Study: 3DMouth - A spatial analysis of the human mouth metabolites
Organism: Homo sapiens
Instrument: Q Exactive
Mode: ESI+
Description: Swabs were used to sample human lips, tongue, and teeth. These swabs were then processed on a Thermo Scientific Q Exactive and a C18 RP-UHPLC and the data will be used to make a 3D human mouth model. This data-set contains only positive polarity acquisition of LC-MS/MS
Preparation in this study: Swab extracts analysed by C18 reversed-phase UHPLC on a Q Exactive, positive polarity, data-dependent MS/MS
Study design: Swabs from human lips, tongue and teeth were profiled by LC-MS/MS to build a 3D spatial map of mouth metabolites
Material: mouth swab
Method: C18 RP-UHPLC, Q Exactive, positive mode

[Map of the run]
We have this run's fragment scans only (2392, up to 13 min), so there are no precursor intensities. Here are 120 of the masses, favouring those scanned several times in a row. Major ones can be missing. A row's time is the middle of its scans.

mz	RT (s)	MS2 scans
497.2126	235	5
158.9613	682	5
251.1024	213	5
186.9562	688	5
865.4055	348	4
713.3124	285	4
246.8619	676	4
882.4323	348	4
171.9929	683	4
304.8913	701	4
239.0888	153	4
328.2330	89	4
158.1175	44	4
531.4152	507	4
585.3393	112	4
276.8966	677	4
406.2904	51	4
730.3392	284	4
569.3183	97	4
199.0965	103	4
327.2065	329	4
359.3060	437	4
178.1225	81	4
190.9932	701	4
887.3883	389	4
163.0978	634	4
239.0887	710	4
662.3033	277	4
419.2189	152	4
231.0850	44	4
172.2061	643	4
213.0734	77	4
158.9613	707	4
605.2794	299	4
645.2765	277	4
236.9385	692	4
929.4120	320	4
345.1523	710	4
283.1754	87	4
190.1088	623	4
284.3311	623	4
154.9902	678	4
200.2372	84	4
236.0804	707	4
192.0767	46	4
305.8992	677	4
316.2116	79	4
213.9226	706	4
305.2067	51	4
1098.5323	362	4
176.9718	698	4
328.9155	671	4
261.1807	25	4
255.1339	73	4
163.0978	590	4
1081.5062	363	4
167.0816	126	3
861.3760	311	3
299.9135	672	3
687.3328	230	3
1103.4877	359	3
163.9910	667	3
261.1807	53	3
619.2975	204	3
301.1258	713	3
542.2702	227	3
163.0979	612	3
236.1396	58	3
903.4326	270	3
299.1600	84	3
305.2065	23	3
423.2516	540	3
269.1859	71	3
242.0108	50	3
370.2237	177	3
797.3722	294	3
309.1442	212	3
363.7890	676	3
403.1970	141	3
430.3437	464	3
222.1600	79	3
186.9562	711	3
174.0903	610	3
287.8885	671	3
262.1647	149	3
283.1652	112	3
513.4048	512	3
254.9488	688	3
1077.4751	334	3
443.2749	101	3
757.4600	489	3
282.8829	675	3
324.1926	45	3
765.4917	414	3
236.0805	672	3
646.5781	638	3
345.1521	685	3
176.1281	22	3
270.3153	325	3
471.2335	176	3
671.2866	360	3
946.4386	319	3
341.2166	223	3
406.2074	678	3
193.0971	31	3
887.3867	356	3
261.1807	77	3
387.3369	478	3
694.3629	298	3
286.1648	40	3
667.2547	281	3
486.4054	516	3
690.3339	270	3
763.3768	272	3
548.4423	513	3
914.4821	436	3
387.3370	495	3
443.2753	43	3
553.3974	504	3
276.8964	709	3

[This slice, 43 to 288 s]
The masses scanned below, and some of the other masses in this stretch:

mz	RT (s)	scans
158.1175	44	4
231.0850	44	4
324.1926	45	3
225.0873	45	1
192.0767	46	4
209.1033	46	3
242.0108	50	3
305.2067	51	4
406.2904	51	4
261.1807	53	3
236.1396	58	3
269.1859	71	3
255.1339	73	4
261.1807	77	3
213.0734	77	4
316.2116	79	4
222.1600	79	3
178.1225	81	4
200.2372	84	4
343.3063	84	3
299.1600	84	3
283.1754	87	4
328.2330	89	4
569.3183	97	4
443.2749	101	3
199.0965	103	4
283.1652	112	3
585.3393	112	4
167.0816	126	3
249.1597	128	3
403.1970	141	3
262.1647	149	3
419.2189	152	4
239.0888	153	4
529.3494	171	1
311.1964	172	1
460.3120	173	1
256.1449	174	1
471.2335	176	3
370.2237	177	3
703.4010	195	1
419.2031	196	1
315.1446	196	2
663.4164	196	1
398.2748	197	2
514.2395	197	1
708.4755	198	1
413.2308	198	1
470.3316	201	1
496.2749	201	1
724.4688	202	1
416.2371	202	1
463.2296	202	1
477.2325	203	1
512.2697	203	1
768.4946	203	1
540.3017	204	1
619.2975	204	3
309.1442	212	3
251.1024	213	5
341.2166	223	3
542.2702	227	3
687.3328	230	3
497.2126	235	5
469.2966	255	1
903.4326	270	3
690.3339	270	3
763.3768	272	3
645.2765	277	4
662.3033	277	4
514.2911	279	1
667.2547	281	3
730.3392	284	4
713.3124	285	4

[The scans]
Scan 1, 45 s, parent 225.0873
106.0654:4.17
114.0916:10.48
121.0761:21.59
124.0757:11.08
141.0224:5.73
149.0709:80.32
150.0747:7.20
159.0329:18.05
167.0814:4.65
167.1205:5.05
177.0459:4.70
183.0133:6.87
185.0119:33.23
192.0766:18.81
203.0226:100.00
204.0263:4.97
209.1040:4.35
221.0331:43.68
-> Likely formula C10H12N2O4 ([M+H]+, ion C10H13N2O4+). Some main peaks are unassigned, so the spectrum may be mixed.

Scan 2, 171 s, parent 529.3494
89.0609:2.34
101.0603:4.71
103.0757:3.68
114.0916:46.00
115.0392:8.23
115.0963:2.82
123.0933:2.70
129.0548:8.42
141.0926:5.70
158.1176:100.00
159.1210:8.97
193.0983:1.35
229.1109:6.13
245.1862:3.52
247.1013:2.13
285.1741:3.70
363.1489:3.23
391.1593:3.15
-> Candidate ion formulas, none certain: C27H49N2O8+ 0.11. By mass alone: 141.0926 C8H13O2+.

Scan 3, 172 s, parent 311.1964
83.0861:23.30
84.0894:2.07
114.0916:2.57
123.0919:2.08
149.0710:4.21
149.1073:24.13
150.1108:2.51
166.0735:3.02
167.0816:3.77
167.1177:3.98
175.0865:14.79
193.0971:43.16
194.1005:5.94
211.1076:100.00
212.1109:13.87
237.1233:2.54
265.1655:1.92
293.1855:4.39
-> Likely formula C16H26N2O4 ([M+H]+, ion C16H27N2O4+). Likely class: Benzene and substituted derivatives.
Peak assignments:
293.1855: C16H25N2O3+ (loss of H2O)
211.1076: C10H15N2O3+
193.0971: C10H13N2O2+
149.1073: C9H13N2+
149.0710: C8H9N2O+
83.0861: C6H11+

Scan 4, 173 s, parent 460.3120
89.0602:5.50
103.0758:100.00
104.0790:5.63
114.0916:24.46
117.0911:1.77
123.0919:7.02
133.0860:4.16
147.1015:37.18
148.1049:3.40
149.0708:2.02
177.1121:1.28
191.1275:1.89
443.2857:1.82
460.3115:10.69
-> Composition C20H46NO10+; not identified further. Likely class: Organooxygen compounds.
Peak assignments:
460.3115: precursor
147.1015: C7H15O3+
133.0860: C6H13O3+
103.0758: C5H11O2+
89.0602: C4H9O2+

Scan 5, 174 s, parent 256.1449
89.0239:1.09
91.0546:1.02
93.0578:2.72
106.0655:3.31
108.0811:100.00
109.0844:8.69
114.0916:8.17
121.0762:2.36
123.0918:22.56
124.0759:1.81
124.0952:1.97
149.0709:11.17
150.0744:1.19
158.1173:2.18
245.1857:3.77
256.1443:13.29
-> Likely formula C15H17N3O ([M+H]+, ion C15H18N3O+). Likely class: Benzene and substituted derivatives.
Peak assignments:
256.1443: precursor
149.0709: C8H9N2O+
123.0918: C7H11N2+
114.0916: C6H12NO+
108.0811: C7H10N+

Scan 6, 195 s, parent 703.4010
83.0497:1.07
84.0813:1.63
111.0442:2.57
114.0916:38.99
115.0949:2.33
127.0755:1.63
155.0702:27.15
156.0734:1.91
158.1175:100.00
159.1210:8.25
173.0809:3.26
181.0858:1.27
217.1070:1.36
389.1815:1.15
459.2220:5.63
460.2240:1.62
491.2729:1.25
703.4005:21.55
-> Best ion formula, uncertain: C30H64NaO16+. Another ion of the same compound would help confirm this. Some main peaks are unassigned, so the spectrum may be mixed.

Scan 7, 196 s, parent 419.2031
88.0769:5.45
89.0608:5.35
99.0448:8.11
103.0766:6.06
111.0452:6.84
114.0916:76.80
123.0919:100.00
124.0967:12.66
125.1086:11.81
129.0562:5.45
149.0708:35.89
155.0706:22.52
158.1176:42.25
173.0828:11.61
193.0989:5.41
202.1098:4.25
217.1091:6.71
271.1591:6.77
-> Composition C18H36KO8+; not identified further. Another ion of the same compound would help confirm this.

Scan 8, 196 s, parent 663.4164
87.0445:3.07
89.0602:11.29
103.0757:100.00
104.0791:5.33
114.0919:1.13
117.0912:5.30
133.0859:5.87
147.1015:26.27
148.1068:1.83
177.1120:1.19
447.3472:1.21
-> [M+H]+ of C30H62O15; best candidate, uncertain: COCCOCCOCCOCCOCCOCCOCCOCCOCCOCCOCCOCCOCCOCCOC. Likely class: Organooxygen compounds.
Peak assignments:
147.1015: C7H15O3+
133.0859: C6H13O3+
117.0912: C6H13O2+
103.0757: C5H11O2+
89.0602: C4H9O2+
Ranked candidates for C30H62O15 [M+H]+:
61% COCCOCCOCCOCCOCCOCCOCCOCCOCCOCCOCCOCCOCCOCCOC
39% other

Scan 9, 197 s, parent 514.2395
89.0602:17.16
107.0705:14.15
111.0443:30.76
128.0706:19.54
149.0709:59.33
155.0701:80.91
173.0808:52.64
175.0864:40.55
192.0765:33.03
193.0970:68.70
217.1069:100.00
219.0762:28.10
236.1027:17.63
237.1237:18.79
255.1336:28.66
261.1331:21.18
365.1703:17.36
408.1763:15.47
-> Likely formula C23H35N3O10 ([M+H]+, ion C23H36N3O10+).
Peak assignments:
408.1763: C19H26N3O7+
365.1703: C18H25N2O6+
261.1331: C12H21O6+
255.1336: C12H19N2O4+
237.1237: C12H17N2O3+
236.1027: C11H14N3O3+
219.0762: C11H11N2O3+
217.1069: C10H17O5+
193.0970: C10H13N2O2+
192.0765: C9H10N3O2+
175.0864: C10H11N2O+
149.0709: C8H9N2O+
128.0706: C6H10NO2+
111.0443: C6H7O2+
107.0705: C4H11O3+
89.0602: C4H9O2+

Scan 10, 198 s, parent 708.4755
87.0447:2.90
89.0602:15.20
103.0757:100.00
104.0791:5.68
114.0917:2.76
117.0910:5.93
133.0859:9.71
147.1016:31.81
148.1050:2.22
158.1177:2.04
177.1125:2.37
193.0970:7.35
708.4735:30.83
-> Best ion formula, uncertain: C32H70NO15+.
Peak assignments:
708.4735: precursor
147.1016: C7H15O3+
133.0859: C6H13O3+
117.0910: C6H13O2+
103.0757: C5H11O2+
89.0602: C4H9O2+
Ranked candidates for C32H66O15 [M+NH4]+:
5% COCCOCCOCCOCCOCCOCCOCCOCCOCCOCCOCCOCCOCCOCCOC(C)C (in silico)
4% COCCOCCOCCOCCOCC(C)(COCCOCCOCCOCCOC)COCCOCCOCCOCCOC
4% CCCOCCOCCOCCOCCOCCOCCOCCOCCOCCOCCOCCOCCOCCOCCOC (in silico)
87% other

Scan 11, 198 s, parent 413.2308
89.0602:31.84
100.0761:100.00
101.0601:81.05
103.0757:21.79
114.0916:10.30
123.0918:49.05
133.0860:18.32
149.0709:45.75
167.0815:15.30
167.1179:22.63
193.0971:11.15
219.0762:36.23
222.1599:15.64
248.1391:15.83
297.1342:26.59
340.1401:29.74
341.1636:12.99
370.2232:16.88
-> Best ion formula, uncertain: C21H29N6O3+.
Peak assignments:
370.2232: C20H28N5O2+ (loss of HNCO)
341.1636: C18H21N4O3+ (loss of C3H8N2)
340.1401: C17H18N5O3+ (loss of C4H11N)
297.1342: C16H17N4O2+
248.1391: C13H18N3O2+
222.1599: C12H20N3O+
219.0762: C11H11N2O3+
193.0971: C10H13N2O2+
167.1179: C9H15N2O+
167.0815: C8H11N2O2+
149.0709: C8H9N2O+
123.0918: C7H11N2+
114.0916: C6H12NO+
103.0757: C5H11O2+
101.0601: C5H9O2+
100.0761: C5H10NO+

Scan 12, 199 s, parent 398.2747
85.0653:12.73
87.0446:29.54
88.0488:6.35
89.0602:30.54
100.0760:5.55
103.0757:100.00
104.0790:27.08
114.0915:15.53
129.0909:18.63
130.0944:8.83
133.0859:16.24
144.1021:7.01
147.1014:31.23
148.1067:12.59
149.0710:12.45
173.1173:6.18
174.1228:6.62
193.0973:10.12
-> [M+NH4]+ of C18H36O8; best candidate, uncertain: C=CCOCCOCCOCCOCCOCCOCCOCCOC. Likely class: Organooxygen compounds.
Peak assignments:
173.1173: C9H17O3+
147.1014: C7H15O3+
133.0859: C6H13O3+
129.0909: C7H13O2+
103.0757: C5H11O2+
89.0602: C4H9O2+
87.0446: C4H7O2+
85.0653: C5H9O+
Ranked candidates for C18H36O8 [M+NH4]+:
66% C=CCOCCOCCOCCOCCOCCOCCOCCOC
34% other

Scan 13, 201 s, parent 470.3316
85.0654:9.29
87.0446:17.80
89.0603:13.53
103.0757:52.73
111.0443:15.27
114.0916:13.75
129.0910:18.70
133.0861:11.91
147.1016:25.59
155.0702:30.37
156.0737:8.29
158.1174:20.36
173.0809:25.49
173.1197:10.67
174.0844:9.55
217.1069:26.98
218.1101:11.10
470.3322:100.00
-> By mass alone: 89.0603 C4H9O2+, 87.0446 C4H7O2+. Often a marker: 89.0603 (polyethylene glycol unit); isomers are possible.

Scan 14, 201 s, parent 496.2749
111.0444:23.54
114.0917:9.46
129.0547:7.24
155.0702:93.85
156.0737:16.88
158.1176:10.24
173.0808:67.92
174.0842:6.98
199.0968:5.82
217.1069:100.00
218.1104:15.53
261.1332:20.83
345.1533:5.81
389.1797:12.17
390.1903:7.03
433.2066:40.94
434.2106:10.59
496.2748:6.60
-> Likely formula C22H38O11 ([M+NH4]+, ion C22H42NO11+).
Peak assignments:
496.2748: precursor
433.2066: C20H33O10+
261.1332: C12H21O6+
217.1069: C10H17O5+
199.0968: C10H15O4+
158.1176: C8H16NO2+
129.0547: C6H9O3+
111.0444: C6H7O2+

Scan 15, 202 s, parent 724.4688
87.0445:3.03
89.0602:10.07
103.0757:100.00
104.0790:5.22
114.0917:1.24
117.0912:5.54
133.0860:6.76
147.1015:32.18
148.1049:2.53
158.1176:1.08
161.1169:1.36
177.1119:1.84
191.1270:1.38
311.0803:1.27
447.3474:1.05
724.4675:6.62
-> [M+NH4]+ of C32H66O16; best candidate, uncertain: COCCOCCOCCOCCOCCOCCOCCOCCOCCOCCOCCOCCOCCOCCOCCOC. Likely class: Organooxygen compounds.
Peak assignments:
724.4675: precursor
147.1015: C7H15O3+
133.0860: C6H13O3+
117.0912: C6H13O2+
103.0757: C5H11O2+
89.0602: C4H9O2+
Ranked candidates for C32H66O16 [M+NH4]+:
67% COCCOCCOCCOCCOCCOCCOCCOCCOCCOCCOCCOCCOCCOCCOCCOC
33% other

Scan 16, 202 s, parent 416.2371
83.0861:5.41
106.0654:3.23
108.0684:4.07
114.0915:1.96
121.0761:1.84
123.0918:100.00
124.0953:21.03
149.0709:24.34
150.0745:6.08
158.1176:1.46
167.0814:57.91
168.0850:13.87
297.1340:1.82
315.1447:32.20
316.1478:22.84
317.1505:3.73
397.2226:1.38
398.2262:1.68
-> Best ion formula, uncertain: C22H31N4O4+. What was isolated is the M+1 isotope of that ion.

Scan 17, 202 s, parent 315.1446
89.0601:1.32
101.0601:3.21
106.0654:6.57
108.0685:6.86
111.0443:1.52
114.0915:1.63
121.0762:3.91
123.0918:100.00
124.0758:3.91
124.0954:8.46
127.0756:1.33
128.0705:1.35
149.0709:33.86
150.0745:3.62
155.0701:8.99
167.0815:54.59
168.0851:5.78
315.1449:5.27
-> Best ion formula, uncertain: C15H23O7+. Another ion of the same compound would help confirm this. Some main peaks are unassigned, so the spectrum may be mixed.

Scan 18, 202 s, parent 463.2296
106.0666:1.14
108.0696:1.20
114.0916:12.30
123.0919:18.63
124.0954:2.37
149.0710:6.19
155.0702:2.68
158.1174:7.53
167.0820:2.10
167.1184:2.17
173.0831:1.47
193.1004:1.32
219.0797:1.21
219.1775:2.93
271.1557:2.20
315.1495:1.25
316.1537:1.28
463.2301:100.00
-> Composition C20H40KO9+; not identified further. Another ion of the same compound would help confirm this.

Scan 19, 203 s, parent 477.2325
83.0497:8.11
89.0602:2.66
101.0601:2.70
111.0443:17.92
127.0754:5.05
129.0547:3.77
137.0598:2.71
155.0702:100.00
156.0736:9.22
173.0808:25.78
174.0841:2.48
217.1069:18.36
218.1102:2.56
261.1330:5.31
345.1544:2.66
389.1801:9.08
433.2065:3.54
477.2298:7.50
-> Likely formula C22H36O11 ([M+H]+, ion C22H37O11+).
Peak assignments:
477.2298: precursor
389.1801: C18H29O9+ (loss of C4H8O2)
261.1330: C12H21O6+
217.1069: C10H17O5+
127.0754: C7H11O2+
111.0443: C6H7O2+
83.0497: C5H7O+
Ranked candidates for C22H36O11 [M+H]+:
20% O=C1CCCCC(=O)OCCOCCOC(=O)CCCCC(=O)OCCOCCOCCO1 (in silico)
80% other

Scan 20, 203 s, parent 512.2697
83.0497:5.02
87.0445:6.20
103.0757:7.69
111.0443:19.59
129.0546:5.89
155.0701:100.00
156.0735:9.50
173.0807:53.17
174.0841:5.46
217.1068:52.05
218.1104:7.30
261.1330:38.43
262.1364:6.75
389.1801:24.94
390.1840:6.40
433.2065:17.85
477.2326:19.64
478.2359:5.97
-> Best ion formula, uncertain: C22H42NO12+.
Peak assignments:
477.2326: C22H37O11+ (loss of H2O + NH3)
433.2065: C20H33O10+
261.1330: C12H21O6+
217.1068: C10H17O5+
129.0546: C6H9O3+
111.0443: C6H7O2+
103.0757: C5H11O2+
87.0445: C4H7O2+
83.0497: C5H7O+
Ranked candidates for C22H38O12 [M+NH4]+:
15% O=C(CCCCC(=O)OCCOC(=O)CCCCC(=O)OCCOCCO)OCCOCCO (in silico)
85% other

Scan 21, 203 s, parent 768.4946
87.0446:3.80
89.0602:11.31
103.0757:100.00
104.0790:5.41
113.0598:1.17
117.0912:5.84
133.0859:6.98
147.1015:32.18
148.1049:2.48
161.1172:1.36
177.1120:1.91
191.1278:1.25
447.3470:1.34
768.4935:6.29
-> [M+NH4]+ of C34H70O17; best candidate, uncertain: COCCOCCOCCOCCOCCOCCOCCOCCOCCOCCOCCOCCOCCOCCOCCOCCOC. Likely class: Organooxygen compounds.
Peak assignments:
768.4935: precursor
147.1015: C7H15O3+
133.0859: C6H13O3+
117.0912: C6H13O2+
103.0757: C5H11O2+
89.0602: C4H9O2+
Ranked candidates for C34H70O17 [M+NH4]+:
64% COCCOCCOCCOCCOCCOCCOCCOCCOCCOCCOCCOCCOCCOCCOCCOCCOC
36% other

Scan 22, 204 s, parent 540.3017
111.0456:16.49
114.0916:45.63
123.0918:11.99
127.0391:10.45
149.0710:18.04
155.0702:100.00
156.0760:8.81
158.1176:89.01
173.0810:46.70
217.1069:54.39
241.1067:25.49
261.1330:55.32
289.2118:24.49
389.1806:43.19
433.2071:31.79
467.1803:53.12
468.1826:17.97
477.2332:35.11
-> Best ion formula, uncertain: C24H46NO12+.
Peak assignments:
477.2332: C22H37O11+
261.1330: C12H21O6+
241.1067: C12H17O5+
217.1069: C10H17O5+
158.1176: C8H16NO2+
127.0391: C6H7O3+
111.0456: C6H7O2+

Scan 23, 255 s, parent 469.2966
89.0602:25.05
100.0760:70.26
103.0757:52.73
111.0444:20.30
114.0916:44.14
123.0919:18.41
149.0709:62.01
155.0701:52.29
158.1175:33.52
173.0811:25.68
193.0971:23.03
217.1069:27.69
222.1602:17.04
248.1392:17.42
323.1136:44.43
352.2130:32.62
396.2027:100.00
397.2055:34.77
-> Likely formula C25H36N6O3 ([M+H]+, ion C25H37N6O3+).
Peak assignments:
396.2027: C21H26N5O3+ (loss of C4H11N)
352.2130: C20H26N5O+
248.1392: C13H18N3O2+
222.1602: C12H20N3O+
193.0971: C10H13N2O2+
158.1175: C8H16NO2+
149.0709: C8H9N2O+
123.0919: C7H11N2+
114.0916: C6H12NO+
111.0444: C6H7O2+
103.0757: C5H11O2+
100.0760: C5H10NO+

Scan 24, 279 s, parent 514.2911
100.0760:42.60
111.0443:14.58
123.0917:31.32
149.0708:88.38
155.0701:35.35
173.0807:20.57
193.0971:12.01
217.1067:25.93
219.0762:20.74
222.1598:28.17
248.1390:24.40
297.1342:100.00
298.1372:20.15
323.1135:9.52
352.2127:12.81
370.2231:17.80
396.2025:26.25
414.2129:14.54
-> No annotation.

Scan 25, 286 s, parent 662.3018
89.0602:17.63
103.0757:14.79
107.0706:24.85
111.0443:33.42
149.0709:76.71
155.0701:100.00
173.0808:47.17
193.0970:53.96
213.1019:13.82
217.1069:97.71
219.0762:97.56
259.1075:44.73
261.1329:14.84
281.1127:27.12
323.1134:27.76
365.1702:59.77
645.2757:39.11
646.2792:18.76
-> Best ion formula, uncertain: C31H44N5O11+.
Peak assignments:
645.2757: C31H41N4O11+ (loss of NH3)
259.1075: C14H15N2O3+
219.0762: C11H11N2O3+
213.1019: C13H13N2O+
193.0970: C10H13N2O2+
149.0709: C8H9N2O+
111.0443: C6H7O2+
107.0706: C4H11O3+
103.0757: C5H11O2+
89.0602: C4H9O2+

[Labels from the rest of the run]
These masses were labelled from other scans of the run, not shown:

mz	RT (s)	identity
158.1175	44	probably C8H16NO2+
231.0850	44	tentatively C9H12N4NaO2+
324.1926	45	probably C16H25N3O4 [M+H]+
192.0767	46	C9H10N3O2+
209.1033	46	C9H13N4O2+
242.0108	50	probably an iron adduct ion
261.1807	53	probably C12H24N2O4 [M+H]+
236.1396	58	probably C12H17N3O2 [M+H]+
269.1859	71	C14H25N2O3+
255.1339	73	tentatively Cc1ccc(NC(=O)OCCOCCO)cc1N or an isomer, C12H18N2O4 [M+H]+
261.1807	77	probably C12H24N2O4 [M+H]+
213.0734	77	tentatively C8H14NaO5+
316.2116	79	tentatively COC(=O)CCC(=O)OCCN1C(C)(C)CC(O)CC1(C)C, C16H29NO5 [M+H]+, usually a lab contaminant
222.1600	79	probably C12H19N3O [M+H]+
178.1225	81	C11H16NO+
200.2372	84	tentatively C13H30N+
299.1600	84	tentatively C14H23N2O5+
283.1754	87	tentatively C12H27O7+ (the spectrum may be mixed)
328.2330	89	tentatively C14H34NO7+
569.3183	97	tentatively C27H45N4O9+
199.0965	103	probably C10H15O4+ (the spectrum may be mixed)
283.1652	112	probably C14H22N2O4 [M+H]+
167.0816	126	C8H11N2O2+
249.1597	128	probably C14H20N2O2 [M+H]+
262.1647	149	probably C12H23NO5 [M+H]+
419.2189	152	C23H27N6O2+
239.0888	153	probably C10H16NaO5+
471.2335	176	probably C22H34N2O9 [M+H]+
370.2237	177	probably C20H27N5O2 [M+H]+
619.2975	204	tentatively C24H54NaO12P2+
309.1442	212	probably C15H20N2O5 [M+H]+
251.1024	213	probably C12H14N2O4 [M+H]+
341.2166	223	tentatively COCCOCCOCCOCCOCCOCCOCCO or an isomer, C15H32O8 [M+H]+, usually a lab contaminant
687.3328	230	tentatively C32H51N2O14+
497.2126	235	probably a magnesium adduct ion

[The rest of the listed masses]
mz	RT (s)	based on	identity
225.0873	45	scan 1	probably C10H12N2O4 [M+H]+ (the spectrum may be mixed)
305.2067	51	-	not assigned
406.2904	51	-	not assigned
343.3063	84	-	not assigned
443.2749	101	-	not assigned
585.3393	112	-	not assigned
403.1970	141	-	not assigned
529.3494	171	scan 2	not assigned
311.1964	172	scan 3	probably C16H26N2O4 [M+H]+
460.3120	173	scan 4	C20H46NO10+
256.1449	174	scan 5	probably C15H17N3O [M+H]+
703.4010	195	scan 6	tentatively C30H64NaO16+ (the spectrum may be mixed)
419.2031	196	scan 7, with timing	probably [M+K]+ of the molecule that gives 398.2748 (tentatively C=CCOCCOCCOCCOCCOCCOCCOCCOC), usually a lab contaminant
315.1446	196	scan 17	tentatively C15H23O7+ (the spectrum may be mixed)
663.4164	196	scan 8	tentatively COCCOCCOCCOCCOCCOCCOCCOCCOCCOCCOCCOCCOCCOCCOC, C30H62O15 [M+H]+, usually a lab contaminant
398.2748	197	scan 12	tentatively C=CCOCCOCCOCCOCCOCCOCCOCCOC, C18H36O8 [M+NH4]+, usually a lab contaminant
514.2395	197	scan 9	probably C23H35N3O10 [M+H]+
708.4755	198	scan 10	tentatively C32H70NO15+
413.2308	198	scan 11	tentatively C21H29N6O3+
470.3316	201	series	likely a PEG-type polymer or detergent, in a series 44.026 Da apart in neutral mass
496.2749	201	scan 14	probably C22H38O11 [M+NH4]+
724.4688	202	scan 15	tentatively COCCOCCOCCOCCOCCOCCOCCOCCOCCOCCOCCOCCOCCOCCOCCOC, C32H66O16 [M+NH4]+, usually a lab contaminant
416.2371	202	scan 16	perhaps an isotope peak of C22H31N4O4+
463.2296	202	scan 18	probably C20H40KO9+
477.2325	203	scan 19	probably C22H36O11 [M+H]+
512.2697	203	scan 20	tentatively C22H42NO12+
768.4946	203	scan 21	tentatively COCCOCCOCCOCCOCCOCCOCCOCCOCCOCCOCCOCCOCCOCCOCCOCCOC, C34H70O17 [M+NH4]+, usually a lab contaminant
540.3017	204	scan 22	tentatively C24H46NO12+
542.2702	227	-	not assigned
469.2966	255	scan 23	probably C25H36N6O3 [M+H]+
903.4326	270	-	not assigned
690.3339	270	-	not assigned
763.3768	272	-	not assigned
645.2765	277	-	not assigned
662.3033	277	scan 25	tentatively C31H44N5O11+
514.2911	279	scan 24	not assigned
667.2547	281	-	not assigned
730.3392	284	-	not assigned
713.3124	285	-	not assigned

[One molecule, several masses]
- At 197 s, 2 masses probably come from one molecule, tentatively C=CCOCCOCCOCCOCCOCCOCCOCCOC (C18H36O8), usually a lab contaminant: 398.2748 [M+NH4]+ and 419.2031 [M+K]+.